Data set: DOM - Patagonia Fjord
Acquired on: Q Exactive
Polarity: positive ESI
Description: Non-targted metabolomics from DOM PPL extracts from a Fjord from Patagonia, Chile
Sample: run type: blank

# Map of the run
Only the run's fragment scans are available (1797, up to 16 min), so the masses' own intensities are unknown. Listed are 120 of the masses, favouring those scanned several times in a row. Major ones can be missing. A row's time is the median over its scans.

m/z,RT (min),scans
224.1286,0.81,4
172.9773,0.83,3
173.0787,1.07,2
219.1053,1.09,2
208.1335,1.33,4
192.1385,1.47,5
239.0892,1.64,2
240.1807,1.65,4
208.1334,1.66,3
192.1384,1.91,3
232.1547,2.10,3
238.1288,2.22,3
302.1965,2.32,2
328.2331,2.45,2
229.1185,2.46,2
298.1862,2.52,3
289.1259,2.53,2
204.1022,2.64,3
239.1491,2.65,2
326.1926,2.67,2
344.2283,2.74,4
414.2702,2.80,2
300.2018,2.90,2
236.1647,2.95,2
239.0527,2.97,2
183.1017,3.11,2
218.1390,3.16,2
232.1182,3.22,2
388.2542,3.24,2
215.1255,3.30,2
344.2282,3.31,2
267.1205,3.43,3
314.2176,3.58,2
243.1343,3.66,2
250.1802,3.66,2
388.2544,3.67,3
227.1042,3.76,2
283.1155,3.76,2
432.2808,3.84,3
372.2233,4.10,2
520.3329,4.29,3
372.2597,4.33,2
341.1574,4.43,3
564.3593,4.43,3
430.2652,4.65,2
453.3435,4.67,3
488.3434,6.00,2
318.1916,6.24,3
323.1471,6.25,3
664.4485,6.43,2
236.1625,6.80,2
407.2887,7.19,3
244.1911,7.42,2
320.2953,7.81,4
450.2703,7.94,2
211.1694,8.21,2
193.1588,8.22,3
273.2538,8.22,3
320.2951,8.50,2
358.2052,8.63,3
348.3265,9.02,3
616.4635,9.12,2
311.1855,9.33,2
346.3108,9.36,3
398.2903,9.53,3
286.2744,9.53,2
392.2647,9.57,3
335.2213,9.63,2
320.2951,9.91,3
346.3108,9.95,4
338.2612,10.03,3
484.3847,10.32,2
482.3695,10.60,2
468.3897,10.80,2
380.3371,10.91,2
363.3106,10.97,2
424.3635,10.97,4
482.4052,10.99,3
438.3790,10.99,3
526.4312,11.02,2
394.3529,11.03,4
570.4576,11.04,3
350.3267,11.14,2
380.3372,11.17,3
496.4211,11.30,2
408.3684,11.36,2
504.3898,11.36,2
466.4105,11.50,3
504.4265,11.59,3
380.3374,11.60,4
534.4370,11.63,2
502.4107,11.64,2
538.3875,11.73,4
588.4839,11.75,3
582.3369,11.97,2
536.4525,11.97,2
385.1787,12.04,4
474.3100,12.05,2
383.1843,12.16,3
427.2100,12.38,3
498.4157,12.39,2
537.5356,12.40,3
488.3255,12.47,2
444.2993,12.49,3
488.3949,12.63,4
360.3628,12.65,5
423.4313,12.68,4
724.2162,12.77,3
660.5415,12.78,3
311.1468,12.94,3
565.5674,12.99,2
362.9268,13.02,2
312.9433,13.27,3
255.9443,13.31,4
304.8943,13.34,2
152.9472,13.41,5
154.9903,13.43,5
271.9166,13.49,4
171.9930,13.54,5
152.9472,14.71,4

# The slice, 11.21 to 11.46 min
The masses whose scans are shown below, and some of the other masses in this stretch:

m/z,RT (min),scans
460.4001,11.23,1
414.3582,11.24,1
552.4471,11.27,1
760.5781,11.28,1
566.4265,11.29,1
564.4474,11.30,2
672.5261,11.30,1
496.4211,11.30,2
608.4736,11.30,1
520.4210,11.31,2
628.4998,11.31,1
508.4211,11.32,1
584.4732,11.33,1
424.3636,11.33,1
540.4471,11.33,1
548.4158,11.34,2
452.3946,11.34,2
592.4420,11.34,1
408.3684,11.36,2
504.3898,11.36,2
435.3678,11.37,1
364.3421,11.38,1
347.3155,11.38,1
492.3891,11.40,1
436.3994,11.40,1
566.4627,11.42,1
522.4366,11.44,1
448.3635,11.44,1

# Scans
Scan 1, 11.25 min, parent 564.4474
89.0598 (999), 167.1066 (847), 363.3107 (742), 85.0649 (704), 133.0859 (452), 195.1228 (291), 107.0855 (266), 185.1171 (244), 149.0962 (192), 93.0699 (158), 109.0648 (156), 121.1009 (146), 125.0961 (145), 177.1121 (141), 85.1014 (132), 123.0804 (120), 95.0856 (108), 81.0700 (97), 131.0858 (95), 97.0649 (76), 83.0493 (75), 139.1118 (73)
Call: Ion C30H62NO8+, likely [M+NH4]+ of C30H58O8; structure open.
Annotated peaks: 81.0700 = C6H9+; 83.0493 = C5H7O+; 85.0649 = C5H9O+; 85.1014 = C6H13+; 93.0699 = C7H9+; 95.0856 = C7H11+; 97.0649 = C6H9O+; 107.0855 = C8H11+; 109.0648 = C7H9O+; 121.1009 = C9H13+; 123.0804 = C8H11O+; 125.0961 = C8H13O+; 131.0858 = C10H11+; 139.1118 = C9H15O+; 149.0962 = C10H13O+; 167.1066 = C10H15O2+; 185.1171 = C10H17O3+; 195.1228 = C8H19O5+; 363.3107 = C20H43O5+

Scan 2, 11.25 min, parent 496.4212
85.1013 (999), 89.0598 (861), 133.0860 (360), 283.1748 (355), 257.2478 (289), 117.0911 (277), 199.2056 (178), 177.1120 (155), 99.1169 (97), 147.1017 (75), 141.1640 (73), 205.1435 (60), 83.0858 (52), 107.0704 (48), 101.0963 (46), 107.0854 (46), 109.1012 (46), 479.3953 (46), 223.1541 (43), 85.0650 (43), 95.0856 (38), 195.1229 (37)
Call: [M+NH4]+ of C26H54O7; a weak lead is 3,6,9,12,15,18-Hexaoxadotriacontan-1-ol, CCCCCCCCCCCCCCOCCOCCOCCOCCOCCOCCO or something close to it. Likely class: Organooxygen compounds.
Annotated peaks: 83.0858 = C6H11+; 85.0650 = C5H9O+; 85.1013 = C6H13+; 99.1169 = C7H15+; 101.0963 = C6H13O+; 107.0704 = C4H11O3+; 107.0854 = C8H11+; 109.1012 = C8H13+; 117.0911 = C6H13O2+; 141.1640 = C10H21+; 147.1017 = C7H15O3+; 199.2056 = C13H27O+; 205.1435 = C10H21O4+; 223.1541 = C10H23O5+; 257.2478 = C16H33O2+; 283.1748 = C12H27O7+; 479.3953 = C26H55O7+ (loss of NH3)

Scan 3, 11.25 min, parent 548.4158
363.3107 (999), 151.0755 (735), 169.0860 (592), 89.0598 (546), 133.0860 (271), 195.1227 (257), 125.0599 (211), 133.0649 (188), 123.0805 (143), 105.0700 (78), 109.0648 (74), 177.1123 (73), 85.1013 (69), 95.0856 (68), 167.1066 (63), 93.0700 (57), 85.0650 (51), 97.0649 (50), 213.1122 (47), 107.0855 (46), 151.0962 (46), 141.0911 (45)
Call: Ion formula probably C27H59NNaO8+. Another ion of the same compound would help confirm this.
Annotated peaks: 85.0650 = C5H9O+; 85.1013 = C6H13+; 93.0700 = C7H9+; 95.0856 = C7H11+; 97.0649 = C6H9O+; 105.0700 = C8H9+; 107.0855 = C8H11+; 109.0648 = C7H9O+; 123.0805 = C8H11O+; 125.0599 = C7H9O2+; 133.0649 = C9H9O+; 141.0911 = C8H13O2+; 151.0755 = C9H11O2+; 151.0962 = C6H15O4+; 167.1066 = C10H15O2+; 169.0860 = C9H13O3+; 195.1227 = C8H19O5+; 213.1122 = C11H17O4+; 363.3107 = C20H43O5+ (loss of C7H16NNaO3)

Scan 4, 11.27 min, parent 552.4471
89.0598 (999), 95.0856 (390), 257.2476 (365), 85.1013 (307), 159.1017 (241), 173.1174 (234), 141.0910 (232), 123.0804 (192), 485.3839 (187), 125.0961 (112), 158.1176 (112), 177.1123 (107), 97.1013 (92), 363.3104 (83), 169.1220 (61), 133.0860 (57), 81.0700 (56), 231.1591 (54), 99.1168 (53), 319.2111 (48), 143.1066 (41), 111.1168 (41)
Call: Ion formula probably C29H62NO8+.
Annotated peaks: 81.0700 = C6H9+; 85.1013 = C6H13+; 95.0856 = C7H11+; 97.1013 = C7H13+; 99.1168 = C7H15+; 111.1168 = C8H15+; 123.0804 = C8H11O+; 125.0961 = C8H13O+; 141.0910 = C8H13O2+; 143.1066 = C8H15O2+; 158.1176 = C8H16NO2+; 159.1017 = C8H15O3+; 169.1220 = C10H17O2+; 173.1174 = C9H17O3+; 231.1591 = C12H23O4+; 257.2476 = C16H33O2+; 363.3104 = C20H43O5+ (loss of C9H19NO3); 485.3839 = C28H53O6+

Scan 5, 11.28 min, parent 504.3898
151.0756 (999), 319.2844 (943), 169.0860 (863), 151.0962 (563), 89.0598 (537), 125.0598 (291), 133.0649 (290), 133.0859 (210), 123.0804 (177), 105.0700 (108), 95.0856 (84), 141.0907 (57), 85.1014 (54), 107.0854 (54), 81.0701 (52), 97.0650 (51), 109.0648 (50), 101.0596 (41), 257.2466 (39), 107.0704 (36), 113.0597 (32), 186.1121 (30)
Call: Ion formula probably C27H54NO7+. The call may need more than this one scan.
Annotated peaks: 81.0701 = C6H9+; 85.1014 = C6H13+; 95.0856 = C7H11+; 97.0650 = C6H9O+; 101.0596 = C5H9O2+; 105.0700 = C8H9+; 107.0854 = C8H11+; 109.0648 = C7H9O+; 123.0804 = C8H11O+; 125.0598 = C7H9O2+; 133.0649 = C9H9O+; 141.0907 = C8H13O2+; 151.0756 = C9H11O2+; 151.0962 = C6H15O4+; 169.0860 = C9H13O3+; 319.2844 = C18H39O4+ (loss of C9H15NO3)

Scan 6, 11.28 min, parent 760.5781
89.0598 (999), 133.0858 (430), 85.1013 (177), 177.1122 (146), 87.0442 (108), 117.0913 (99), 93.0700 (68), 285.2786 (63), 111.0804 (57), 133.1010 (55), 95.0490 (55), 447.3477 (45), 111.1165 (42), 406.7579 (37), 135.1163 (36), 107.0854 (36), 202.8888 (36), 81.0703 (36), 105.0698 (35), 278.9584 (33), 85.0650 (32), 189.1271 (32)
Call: Ion C38H82NO13+, likely [M+NH4]+ of C38H78O13; structure open. Likely class: Organooxygen compounds.
Annotated peaks: 85.1013 = C6H13+; 87.0442 = C4H7O2+; 89.0598 = C4H9O2+; 93.0700 = C7H9+; 95.0490 = C6H7O+; 111.0804 = C7H11O+; 111.1165 = C8H15+; 117.0913 = C6H13O2+; 133.0858 = C6H13O3+; 133.1010 = C10H13+; 177.1122 = C8H17O4+; 285.2786 = C18H37O2+
Chance of each structure for C38H78O13 [M+NH4]+: CCCCCCCCCCCCCCOCCOCCOCCOCCOCCOCCOCCOCCOCCOCCOCCOCCO, p=48%; not listed, p=52%

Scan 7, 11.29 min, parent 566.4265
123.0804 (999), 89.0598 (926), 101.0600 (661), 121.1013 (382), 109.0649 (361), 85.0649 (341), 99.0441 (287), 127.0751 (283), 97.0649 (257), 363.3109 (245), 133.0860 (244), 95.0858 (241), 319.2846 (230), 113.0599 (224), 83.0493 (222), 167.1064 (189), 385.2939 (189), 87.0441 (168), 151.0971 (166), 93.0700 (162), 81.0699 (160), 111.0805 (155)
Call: Tentative formulas, best first: C29H60NO9+ 0.67. If right, neutral C29H56O9, [M+NH4]+. If C29H60NO9+: assigned ions: 363.3109 C20H43O5+, 319.2846 C18H39O4+, 167.1064 C10H15O2+, 151.0971 C6H15O4+, 133.0860 C6H13O3+, 127.0751 C7H11O2+, 123.0804 C8H11O+, 121.1013 C9H13+, 113.0599 C6H9O2+, 111.0805 C7H11O+, 109.0649 C7H9O+, 101.0600 C5H9O2+, 99.0441 C5H7O2+, 97.0649 C6H9O+, 95.0858 C7H11+, 93.0700 C7H9+, 89.0598 C4H9O2+, 87.0441 C4H7O2+, 85.0649 C5H9O+, 83.0493 C5H7O+, 81.0699 C6H9+.

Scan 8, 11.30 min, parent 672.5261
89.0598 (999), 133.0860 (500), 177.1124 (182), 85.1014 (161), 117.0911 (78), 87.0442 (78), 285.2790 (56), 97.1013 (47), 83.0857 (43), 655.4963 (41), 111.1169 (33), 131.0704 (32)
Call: Ion C34H74NO11+, likely [M+NH4]+ of C34H70O11; structure open. Likely class: Organooxygen compounds.
Annotated peaks: 83.0857 = C6H11+; 85.1014 = C6H13+; 87.0442 = C4H7O2+; 89.0598 = C4H9O2+; 97.1013 = C7H13+; 117.0911 = C6H13O2+; 133.0860 = C6H13O3+; 177.1124 = C8H17O4+; 285.2790 = C18H37O2+
Chance of each structure for C34H70O11 [M+NH4]+: CCCCCCCCCCCCCCOCCOCCOCCOCCOCCOCCOCCOCCOCCOCCO, p=50%; not listed, p=50%

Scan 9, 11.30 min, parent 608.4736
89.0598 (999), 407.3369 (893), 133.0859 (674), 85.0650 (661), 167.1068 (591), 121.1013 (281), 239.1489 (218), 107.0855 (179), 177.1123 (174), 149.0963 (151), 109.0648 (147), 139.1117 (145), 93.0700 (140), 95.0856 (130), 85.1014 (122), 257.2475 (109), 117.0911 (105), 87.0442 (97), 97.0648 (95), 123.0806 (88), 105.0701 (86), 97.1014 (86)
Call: Tentative formulas, best first: C32H66NO9+ 0.70. If right, neutral C32H62O9, [M+NH4]+. If C32H66NO9+: peaks explained: 407.3369 C22H47O6+, 257.2475 C16H33O2+, 239.1489 C10H23O6+, 167.1068 C10H15O2+, 149.0963 C10H13O+, 139.1117 C9H15O+, 123.0806 C8H11O+, 121.1013 C9H13+, 117.0911 C6H13O2+, 109.0648 C7H9O+, 107.0855 C8H11+, 105.0701 C8H9+, 97.1014 C7H13+, 97.0648 C6H9O+, 95.0856 C7H11+, 93.0700 C7H9+, 87.0442 C4H7O2+, 85.1014 C6H13+, 85.0650 C5H9O+.

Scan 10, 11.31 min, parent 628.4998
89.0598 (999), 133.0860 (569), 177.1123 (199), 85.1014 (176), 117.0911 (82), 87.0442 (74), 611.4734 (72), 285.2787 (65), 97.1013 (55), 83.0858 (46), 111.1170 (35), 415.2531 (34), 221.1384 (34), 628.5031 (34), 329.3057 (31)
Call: Level 3: related to the [M+NH4]+ ion of Polidocanol, CCCCCCCCCCCCOCCOCCOCCOCCOCCOCCOCCOCCOCCO, with +C2H4 (+28.0313 Da). So [M+NH4]+ of C32H66O10. Likely change: C2H4 more (chain two carbons longer, or two methyls).
Annotated peaks: 83.0858 = C6H11+; 85.1014 = C6H13+; 87.0442 = C4H7O2+; 89.0598 = C4H9O2+; 97.1013 = C7H13+; 111.1170 = C8H15+; 117.0911 = C6H13O2+; 133.0860 = C6H13O3+; 177.1123 = C8H17O4+; 221.1384 = C10H21O5+; 285.2787 = C18H37O2+; 329.3057 = C20H41O3+; 415.2531 = C18H39O10+; 611.4734 = C32H67O10+ (loss of NH3); 628.5031 = C32H70NO10+ precursor

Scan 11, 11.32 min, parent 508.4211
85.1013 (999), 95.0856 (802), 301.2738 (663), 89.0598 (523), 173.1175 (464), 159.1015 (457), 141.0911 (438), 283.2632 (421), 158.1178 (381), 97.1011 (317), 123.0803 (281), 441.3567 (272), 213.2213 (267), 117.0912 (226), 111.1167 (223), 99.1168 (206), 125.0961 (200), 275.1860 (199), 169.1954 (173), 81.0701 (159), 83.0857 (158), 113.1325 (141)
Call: Ion formula probably C27H58NO7+.
Annotated peaks: 81.0701 = C6H9+; 83.0857 = C6H11+; 85.1013 = C6H13+; 95.0856 = C7H11+; 97.1011 = C7H13+; 99.1168 = C7H15+; 111.1167 = C8H15+; 113.1325 = C8H17+; 117.0912 = C6H13O2+; 123.0803 = C8H11O+; 125.0961 = C8H13O+; 141.0911 = C8H13O2+; 158.1178 = C8H16NO2+; 159.1015 = C8H15O3+; 169.1954 = C12H25+; 173.1175 = C9H17O3+; 213.2213 = C14H29O+; 275.1860 = C14H27O5+; 301.2738 = C18H37O3+; 441.3567 = C26H49O5+

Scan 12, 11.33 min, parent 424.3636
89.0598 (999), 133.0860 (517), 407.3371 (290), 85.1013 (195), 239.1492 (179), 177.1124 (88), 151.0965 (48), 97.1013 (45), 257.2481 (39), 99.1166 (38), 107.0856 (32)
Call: [M+NH4]+ of C22H46O6; probably Laureth-5, CCCCCCCCCCCCOCCOCCOCCOCCOCCO or a near isomer. Likely class: Organooxygen compounds.
Annotated peaks: 85.1013 = C6H13+; 97.1013 = C7H13+; 151.0965 = C6H15O4+; 239.1492 = C10H23O6+ (loss of C12H27N); 407.3371 = C22H47O6+ (loss of NH3)

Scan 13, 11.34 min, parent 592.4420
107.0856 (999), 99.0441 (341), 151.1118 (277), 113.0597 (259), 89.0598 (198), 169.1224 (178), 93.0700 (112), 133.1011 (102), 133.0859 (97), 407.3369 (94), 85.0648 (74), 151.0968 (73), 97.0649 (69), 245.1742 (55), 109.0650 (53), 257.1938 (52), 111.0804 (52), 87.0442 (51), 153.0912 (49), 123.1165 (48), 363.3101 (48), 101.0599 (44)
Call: Tentative formulas, best first: C31H62NO9+ 0.82. If C31H62NO9+: fragment formulas: 407.3369 C22H47O6+, 363.3101 C20H43O5+, 245.1742 C13H25O4+, 169.1224 C10H17O2+, 153.0912 C9H13O2+, 151.1118 C10H15O+, 151.0968 C6H15O4+, 133.1011 C10H13+, 123.1165 C9H15+, 113.0597 C6H9O2+, 111.0804 C7H11O+, 109.0650 C7H9O+, 107.0856 C8H11+, 101.0599 C5H9O2+, 99.0441 C5H7O2+, 97.0649 C6H9O+, 93.0700 C7H9+, 87.0442 C4H7O2+, 85.0648 C5H9O+.

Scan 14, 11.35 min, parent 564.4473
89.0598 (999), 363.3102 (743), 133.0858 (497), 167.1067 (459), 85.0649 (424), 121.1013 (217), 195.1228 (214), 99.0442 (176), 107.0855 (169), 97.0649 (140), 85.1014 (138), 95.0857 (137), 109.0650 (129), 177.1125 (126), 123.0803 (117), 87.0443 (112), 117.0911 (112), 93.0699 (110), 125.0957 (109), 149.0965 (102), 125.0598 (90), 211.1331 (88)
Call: Ion C30H62NO8+, likely [M+NH4]+ of C30H58O8; structure open.
Annotated peaks: 85.0649 = C5H9O+; 85.1014 = C6H13+; 87.0443 = C4H7O2+; 93.0699 = C7H9+; 95.0857 = C7H11+; 97.0649 = C6H9O+; 99.0442 = C5H7O2+; 107.0855 = C8H11+; 109.0650 = C7H9O+; 117.0911 = C6H13O2+; 121.1013 = C9H13+; 123.0803 = C8H11O+; 125.0598 = C7H9O2+; 125.0957 = C8H13O+; 149.0965 = C10H13O+; 167.1067 = C10H15O2+; 195.1228 = C8H19O5+; 211.1331 = C12H19O3+; 363.3102 = C20H43O5+

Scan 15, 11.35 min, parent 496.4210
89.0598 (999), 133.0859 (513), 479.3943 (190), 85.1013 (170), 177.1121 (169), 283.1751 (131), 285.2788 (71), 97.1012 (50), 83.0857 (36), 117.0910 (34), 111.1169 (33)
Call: [M+NH4]+ of C26H54O7; a weak lead is 3,6,9,12,15,18-Hexaoxadotriacontan-1-ol, CCCCCCCCCCCCCCOCCOCCOCCOCCOCCOCCO or something close to it. Likely class: Organooxygen compounds.
Annotated peaks: 85.1013 = C6H13+; 97.1012 = C7H13+; 283.1751 = C12H27O7+; 479.3943 = C26H55O7+ (loss of NH3)

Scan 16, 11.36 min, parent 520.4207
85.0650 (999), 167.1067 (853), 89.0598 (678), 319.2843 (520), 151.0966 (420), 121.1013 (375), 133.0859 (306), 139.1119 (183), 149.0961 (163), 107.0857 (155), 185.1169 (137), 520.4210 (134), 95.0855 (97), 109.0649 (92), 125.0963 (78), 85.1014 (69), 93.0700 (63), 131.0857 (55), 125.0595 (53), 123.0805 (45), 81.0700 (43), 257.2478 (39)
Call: Tentative formulas, best first: C28H58NO7+ 0.84. If right, neutral C28H54O7, [M+NH4]+. If C28H58NO7+: fragments: 319.2843 C18H39O4+, 185.1169 C10H17O3+, 167.1067 C10H15O2+, 151.0966 C6H15O4+, 149.0961 C10H13O+, 139.1119 C9H15O+, 131.0857 C10H11+, 125.0963 C8H13O+, 125.0595 C7H9O2+, 123.0805 C8H11O+, 121.1013 C9H13+, 109.0649 C7H9O+, 107.0857 C8H11+, 95.0855 C7H11+, 93.0700 C7H9+, 85.1014 C6H13+, 85.0650 C5H9O+, 81.0700 C6H9+.

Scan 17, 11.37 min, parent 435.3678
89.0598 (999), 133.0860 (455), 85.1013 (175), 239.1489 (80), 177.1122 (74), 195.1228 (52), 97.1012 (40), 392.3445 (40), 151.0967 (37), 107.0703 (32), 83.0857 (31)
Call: [M+H]+ of C24H50O6; a weak lead is CCCCCCCCCCCCCCOCCOCCOCCOCCOCCO or something close to it. Likely class: Organooxygen compounds.
Annotated peaks: 85.1013 = C6H13+; 97.1012 = C7H13+; 195.1228 = C8H19O5+; 239.1489 = C10H23O6+ (loss of C14H28)

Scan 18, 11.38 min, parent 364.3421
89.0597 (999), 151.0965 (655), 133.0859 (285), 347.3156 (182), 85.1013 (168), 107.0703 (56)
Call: [M+NH4]+ of C20H42O4; a weak lead is 2-[2-(2-tetradecoxyethoxy)ethoxy]ethanol, CCCCCCCCCCCCCCOCCOCCOCCO or something close to it. Likely class: Organooxygen compounds.
Annotated peaks: 85.1013 = C6H13+; 107.0703 = C4H11O3+; 151.0965 = C6H15O4+; 347.3156 = C20H43O4+ (loss of NH3)

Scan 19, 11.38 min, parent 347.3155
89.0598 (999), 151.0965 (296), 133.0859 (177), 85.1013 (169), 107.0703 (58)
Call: Appears at about the same time as scan 18, and together they fit one molecule, C20H42O4, as [M+NH4]+ there and [M+H]+ here. So this ion is probably C20H43O4+.
Annotated peaks: 85.1013 = C6H13+; 107.0703 = C4H11O3+; 151.0965 = C6H15O4+ (loss of C14H28)

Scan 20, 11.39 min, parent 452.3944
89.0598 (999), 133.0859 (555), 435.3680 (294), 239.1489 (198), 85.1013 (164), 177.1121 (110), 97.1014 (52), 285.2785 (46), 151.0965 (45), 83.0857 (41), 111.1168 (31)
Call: Elutes with scan 17, and the two masses fit one molecule, C24H50O6, as [M+H]+ there and [M+NH4]+ here. [M+NH4]+ of C24H50O6; a weak lead is CCCCCCCCCCCCCCOCCOCCOCCOCCOCCO or something close to it. Likely class: Organooxygen compounds.
Annotated peaks: 83.0857 = C6H11+; 85.1013 = C6H13+; 97.1014 = C7H13+; 151.0965 = C6H15O4+; 239.1489 = C10H23O6+; 435.3680 = C24H51O6+ (loss of NH3)

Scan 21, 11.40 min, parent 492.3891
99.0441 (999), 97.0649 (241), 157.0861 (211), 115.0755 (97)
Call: Ion formula probably C26H54NO7+.
Annotated peaks: 97.0649 = C6H9O+; 99.0441 = C5H7O2+; 115.0755 = C6H11O2+; 157.0861 = C8H13O3+

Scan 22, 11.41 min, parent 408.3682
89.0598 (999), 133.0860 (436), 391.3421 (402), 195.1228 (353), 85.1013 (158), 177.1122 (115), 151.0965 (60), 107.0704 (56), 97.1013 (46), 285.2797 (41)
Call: [M+NH4]+ of C22H46O5; a weak lead is 2-[2-[2-(2-tetradecoxyethoxy)ethoxy]ethoxy]ethanol, CCCCCCCCCCCCCCOCCOCCOCCOCCO or something close to it. Likely class: Organooxygen compounds.
Annotated peaks: 85.1013 = C6H13+; 97.1013 = C7H13+; 107.0704 = C4H11O3+; 151.0965 = C6H15O4+; 195.1228 = C8H19O5+; 391.3421 = C22H47O5+ (loss of NH3)

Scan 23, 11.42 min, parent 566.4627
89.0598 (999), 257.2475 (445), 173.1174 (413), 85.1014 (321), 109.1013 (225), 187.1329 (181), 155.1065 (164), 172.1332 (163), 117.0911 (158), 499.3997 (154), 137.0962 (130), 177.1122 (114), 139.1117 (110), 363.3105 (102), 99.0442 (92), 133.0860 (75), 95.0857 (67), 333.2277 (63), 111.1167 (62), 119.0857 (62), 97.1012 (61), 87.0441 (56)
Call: Ion C30H64NO8+, likely [M+NH4]+ of C30H60O8; structure open.
Annotated peaks: 85.1014 = C6H13+; 87.0441 = C4H7O2+; 95.0857 = C7H11+; 97.1012 = C7H13+; 99.0442 = C5H7O2+; 109.1013 = C8H13+; 111.1167 = C8H15+; 117.0911 = C6H13O2+; 119.0857 = C9H11+; 137.0962 = C9H13O+; 139.1117 = C9H15O+; 155.1065 = C9H15O2+; 172.1332 = C9H18NO2+; 173.1174 = C9H17O3+; 187.1329 = C10H19O3+; 257.2475 = C16H33O2+; 363.3105 = C20H43O5+; 499.3997 = C29H55O6+

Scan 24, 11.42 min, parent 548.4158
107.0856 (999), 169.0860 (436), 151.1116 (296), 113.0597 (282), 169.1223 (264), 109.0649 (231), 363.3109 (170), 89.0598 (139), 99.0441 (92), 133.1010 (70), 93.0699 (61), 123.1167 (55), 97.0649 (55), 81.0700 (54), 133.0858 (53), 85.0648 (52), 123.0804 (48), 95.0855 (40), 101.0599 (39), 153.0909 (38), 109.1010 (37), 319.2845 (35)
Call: Tentative formulas, best first: C29H58NO8+ 0.83. If C29H58NO8+: assigned product ions: 363.3109 C20H43O5+, 169.1223 C10H17O2+, 169.0860 C9H13O3+, 151.1116 C10H15O+, 133.1010 C10H13+, 123.1167 C9H15+, 123.0804 C8H11O+, 113.0597 C6H9O2+, 109.0649 C7H9O+, 107.0856 C8H11+, 99.0441 C5H7O2+, 97.0649 C6H9O+, 93.0699 C7H9+, 85.0648 C5H9O+, 81.0700 C6H9+.

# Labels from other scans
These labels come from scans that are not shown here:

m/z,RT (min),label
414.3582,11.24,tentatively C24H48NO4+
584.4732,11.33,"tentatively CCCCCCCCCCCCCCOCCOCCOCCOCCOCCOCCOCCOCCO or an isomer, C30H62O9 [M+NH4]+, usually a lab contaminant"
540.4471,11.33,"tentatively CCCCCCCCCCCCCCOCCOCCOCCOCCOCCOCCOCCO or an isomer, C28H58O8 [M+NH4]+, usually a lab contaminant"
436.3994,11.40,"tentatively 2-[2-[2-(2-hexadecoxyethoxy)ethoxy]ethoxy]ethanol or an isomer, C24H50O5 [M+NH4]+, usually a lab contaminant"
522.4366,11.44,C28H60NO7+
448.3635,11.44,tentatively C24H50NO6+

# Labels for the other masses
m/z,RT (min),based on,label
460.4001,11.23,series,"probably a PEG-type polymer or detergent, in a series with steps of C2H4O"
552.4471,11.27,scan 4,tentatively C29H62NO8+
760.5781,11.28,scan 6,probably C38H78O13 [M+NH4]+
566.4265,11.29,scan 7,unknown
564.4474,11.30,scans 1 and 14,probably C30H58O8 [M+NH4]+
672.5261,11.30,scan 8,"probably C34H70O11 [M+NH4]+, in a PEG-type series, so probably a contaminant"
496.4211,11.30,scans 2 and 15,"tentatively 3,6,9,12,15,18-Hexaoxadotriacontan-1-ol or an isomer, C26H54O7 [M+NH4]+, usually a lab contaminant"
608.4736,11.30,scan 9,unknown
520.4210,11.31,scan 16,unknown
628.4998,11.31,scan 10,"probably C32H66O10 [M+NH4]+, in a PEG-type series, so probably a contaminant"
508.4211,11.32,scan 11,tentatively C27H58NO7+
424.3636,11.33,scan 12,"likely Laureth-5 or an isomer, C22H46O6 [M+NH4]+, usually a lab contaminant"
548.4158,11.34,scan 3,tentatively C27H59NNaO8+
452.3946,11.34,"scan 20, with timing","probably [M+NH4]+ of the molecule that gives 435.3678 (tentatively CCCCCCCCCCCCCCOCCOCCOCCOCCOCCO or an isomer), usually a lab contaminant"
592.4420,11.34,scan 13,unknown
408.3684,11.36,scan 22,"tentatively 2-[2-[2-(2-tetradecoxyethoxy)ethoxy]ethoxy]ethanol or an isomer, C22H46O5 [M+NH4]+, usually a lab contaminant"
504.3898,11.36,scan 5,tentatively C27H54NO7+
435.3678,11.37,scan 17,"tentatively CCCCCCCCCCCCCCOCCOCCOCCOCCOCCO or an isomer, C24H50O6 [M+H]+, usually a lab contaminant"
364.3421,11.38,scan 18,"tentatively 2-[2-(2-tetradecoxyethoxy)ethoxy]ethanol or an isomer, C20H42O4 [M+NH4]+, usually a lab contaminant"
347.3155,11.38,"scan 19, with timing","probably [M+H]+ of the molecule that gives 364.3421 (tentatively 2-[2-(2-tetradecoxyethoxy)ethoxy]ethanol or an isomer), usually a lab contaminant"
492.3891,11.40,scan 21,tentatively C26H54NO7+
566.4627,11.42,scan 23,probably C30H60O8 [M+NH4]+

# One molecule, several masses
- At 11.37 min, 2 masses probably come from one molecule, tentatively CCCCCCCCCCCCCCOCCOCCOCCOCCOCCO or an isomer (C24H50O6), usually a lab contaminant: 435.3678 [M+H]+ and 452.3946 [M+NH4]+.
- At 11.38 min, 2 masses probably come from one molecule, tentatively 2-[2-(2-tetradecoxyethoxy)ethoxy]ethanol or an isomer (C20H42O4), usually a lab contaminant: 364.3421 [M+NH4]+ and 347.3155 [M+H]+.